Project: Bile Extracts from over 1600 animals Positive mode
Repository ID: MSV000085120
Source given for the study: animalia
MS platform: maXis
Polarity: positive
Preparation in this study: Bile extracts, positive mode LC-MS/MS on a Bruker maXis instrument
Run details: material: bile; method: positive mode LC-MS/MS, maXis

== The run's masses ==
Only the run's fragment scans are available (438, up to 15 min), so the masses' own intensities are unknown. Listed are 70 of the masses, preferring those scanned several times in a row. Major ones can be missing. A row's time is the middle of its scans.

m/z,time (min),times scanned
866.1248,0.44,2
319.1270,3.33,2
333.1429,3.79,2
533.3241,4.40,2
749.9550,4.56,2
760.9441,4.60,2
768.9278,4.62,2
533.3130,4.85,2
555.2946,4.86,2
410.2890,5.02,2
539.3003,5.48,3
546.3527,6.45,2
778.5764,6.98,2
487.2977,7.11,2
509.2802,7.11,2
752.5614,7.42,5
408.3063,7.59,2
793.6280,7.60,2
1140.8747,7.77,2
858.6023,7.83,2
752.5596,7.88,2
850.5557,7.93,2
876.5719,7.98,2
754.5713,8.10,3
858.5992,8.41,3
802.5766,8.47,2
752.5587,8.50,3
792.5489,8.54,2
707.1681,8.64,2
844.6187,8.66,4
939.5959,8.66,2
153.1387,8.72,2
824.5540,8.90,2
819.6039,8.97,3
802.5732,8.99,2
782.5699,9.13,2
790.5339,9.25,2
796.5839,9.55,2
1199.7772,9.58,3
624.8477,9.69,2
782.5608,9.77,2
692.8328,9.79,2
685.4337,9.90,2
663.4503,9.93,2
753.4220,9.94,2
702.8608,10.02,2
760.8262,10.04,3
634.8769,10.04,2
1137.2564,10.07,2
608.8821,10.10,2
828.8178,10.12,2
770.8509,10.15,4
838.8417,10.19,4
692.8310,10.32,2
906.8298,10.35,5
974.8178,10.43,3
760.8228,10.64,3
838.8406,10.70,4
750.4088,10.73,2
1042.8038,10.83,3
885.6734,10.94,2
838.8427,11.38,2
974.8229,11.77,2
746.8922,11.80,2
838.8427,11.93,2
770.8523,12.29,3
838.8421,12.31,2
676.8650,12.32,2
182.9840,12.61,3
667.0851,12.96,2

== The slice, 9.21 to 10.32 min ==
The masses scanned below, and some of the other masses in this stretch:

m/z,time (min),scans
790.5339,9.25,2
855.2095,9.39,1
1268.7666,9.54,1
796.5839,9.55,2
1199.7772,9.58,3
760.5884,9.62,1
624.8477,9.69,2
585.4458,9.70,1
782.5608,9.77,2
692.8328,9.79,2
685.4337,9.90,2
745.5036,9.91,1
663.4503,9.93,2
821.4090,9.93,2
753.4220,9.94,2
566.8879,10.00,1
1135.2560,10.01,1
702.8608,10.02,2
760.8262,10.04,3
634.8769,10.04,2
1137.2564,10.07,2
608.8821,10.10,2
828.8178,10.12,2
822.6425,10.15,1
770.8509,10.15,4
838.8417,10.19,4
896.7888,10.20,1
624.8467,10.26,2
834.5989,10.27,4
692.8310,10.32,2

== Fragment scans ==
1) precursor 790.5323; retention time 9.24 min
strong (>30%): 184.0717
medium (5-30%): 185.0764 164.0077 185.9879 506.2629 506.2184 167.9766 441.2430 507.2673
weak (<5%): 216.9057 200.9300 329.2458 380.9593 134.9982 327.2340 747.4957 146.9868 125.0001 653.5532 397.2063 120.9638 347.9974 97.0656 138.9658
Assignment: Best ion formula, uncertain: C45H77NO8P+. Likely class: Glycerophospholipids. This scan alone may not settle the call.
Assigned peaks:
329.2458 = C22H33O2+
506.2629 = C27H41NO6P+

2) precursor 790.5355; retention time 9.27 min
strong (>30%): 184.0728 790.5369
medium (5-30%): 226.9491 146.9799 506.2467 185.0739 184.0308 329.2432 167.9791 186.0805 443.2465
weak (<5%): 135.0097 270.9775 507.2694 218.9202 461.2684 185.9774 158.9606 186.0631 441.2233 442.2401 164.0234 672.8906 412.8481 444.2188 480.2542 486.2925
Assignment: Ion formula C45H77NO8P+; adduct and structure open. Likely class: Glycerophospholipids. This scan alone may not settle the call.
Assigned peaks:
184.0728 = C5H15NO4P+
790.5369 = precursor

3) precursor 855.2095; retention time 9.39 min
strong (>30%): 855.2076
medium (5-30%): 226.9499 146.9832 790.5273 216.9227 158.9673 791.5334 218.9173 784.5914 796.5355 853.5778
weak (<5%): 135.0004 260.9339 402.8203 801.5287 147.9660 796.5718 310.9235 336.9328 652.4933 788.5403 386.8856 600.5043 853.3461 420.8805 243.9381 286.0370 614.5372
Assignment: Best ion formula, uncertain: C42H40NaO18+. This scan alone may not settle the call.

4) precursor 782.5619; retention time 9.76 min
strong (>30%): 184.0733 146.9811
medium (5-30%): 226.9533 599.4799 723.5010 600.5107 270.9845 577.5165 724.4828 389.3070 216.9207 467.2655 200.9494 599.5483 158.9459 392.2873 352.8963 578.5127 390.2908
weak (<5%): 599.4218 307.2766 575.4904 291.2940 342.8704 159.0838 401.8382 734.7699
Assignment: Best ion formula, uncertain: C42H82NNaO8P+. Likely class: Glycerophospholipids.
Assigned peaks:
146.9811 = C2H5NaO4P+
158.9459 = C2HNaO5P+

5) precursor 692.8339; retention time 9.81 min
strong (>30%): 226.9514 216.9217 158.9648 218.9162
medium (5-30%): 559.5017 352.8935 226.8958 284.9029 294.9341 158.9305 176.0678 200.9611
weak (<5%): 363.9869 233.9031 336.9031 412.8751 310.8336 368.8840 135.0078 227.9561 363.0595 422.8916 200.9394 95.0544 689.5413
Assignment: Likely inorganic or metal-containing ion.

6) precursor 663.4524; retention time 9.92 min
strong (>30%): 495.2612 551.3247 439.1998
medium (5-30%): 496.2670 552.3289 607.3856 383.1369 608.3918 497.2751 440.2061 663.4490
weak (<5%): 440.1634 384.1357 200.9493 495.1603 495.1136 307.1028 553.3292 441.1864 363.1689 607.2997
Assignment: Ion formula C42H64O4P+; adduct and structure open. This scan alone may not settle the call.

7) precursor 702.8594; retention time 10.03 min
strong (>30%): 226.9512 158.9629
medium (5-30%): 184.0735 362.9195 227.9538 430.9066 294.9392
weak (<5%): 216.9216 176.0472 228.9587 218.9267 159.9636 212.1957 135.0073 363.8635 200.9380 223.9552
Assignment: Likely salt cluster ion. This scan alone may not settle the call.

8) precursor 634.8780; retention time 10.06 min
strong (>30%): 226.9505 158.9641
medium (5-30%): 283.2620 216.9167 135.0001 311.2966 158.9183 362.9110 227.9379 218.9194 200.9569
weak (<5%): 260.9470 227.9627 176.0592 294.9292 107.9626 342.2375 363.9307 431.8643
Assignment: Likely salt cluster ion.

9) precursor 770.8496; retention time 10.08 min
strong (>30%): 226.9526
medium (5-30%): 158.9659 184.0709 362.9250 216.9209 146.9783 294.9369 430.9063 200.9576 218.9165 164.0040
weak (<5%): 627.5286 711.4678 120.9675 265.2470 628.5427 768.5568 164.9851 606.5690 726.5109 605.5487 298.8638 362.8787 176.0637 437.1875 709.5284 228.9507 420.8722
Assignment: Likely salt cluster ion. This scan alone may not settle the call.

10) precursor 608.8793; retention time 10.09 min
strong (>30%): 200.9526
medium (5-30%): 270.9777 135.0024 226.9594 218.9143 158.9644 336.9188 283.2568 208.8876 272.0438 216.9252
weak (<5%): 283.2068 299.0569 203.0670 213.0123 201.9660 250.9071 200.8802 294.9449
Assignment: Likely inorganic or metal-containing ion.

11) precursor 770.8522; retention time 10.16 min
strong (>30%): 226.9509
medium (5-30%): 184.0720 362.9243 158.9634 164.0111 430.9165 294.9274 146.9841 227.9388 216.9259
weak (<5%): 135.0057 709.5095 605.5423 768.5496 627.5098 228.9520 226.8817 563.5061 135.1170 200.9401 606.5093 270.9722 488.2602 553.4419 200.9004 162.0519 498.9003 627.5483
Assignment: Likely salt cluster ion.

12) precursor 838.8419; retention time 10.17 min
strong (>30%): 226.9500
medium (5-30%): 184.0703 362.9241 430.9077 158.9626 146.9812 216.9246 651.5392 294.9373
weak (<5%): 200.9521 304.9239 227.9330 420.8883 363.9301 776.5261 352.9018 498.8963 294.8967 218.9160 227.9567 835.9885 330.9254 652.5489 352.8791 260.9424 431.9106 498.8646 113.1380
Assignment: Likely salt cluster ion.

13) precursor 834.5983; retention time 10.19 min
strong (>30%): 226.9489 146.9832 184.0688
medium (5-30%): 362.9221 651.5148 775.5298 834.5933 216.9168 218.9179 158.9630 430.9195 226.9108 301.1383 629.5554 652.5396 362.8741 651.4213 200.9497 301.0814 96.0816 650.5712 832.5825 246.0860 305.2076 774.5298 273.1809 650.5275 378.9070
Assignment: Best ion formula, uncertain: C48H85NO8P+. Much of the strong signal is not assigned to this ion.

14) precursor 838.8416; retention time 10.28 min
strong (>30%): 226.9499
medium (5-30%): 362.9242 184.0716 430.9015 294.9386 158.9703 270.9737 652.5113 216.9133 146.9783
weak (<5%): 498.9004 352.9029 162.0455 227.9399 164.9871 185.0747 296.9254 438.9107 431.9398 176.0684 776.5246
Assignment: Likely salt cluster ion. This scan alone may not settle the call.

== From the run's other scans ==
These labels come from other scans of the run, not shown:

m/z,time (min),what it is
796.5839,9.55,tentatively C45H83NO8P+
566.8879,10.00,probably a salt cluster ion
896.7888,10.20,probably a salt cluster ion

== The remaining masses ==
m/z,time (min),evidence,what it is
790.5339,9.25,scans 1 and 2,tentatively C45H77NO8P+
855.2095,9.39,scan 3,tentatively C42H40NaO18+
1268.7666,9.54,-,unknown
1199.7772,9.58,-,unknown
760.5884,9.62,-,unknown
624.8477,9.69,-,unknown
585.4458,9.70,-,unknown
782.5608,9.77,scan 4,tentatively C42H82NNaO8P+
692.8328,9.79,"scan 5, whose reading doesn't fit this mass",unknown
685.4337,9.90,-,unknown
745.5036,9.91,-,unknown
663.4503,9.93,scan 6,probably C42H64O4P+
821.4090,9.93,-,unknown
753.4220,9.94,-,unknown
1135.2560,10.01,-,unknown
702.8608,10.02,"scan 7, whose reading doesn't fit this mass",unknown
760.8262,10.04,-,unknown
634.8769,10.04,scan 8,probably a salt cluster ion
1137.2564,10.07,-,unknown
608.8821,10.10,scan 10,probably an inorganic or metal-containing ion
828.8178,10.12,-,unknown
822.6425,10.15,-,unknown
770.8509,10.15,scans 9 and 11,probably a salt cluster ion
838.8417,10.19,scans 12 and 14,probably a salt cluster ion
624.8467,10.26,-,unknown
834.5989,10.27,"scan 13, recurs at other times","tentatively C48H85NO8P+ (the spectrum may be mixed) (perhaps background, or a peak's tail)"
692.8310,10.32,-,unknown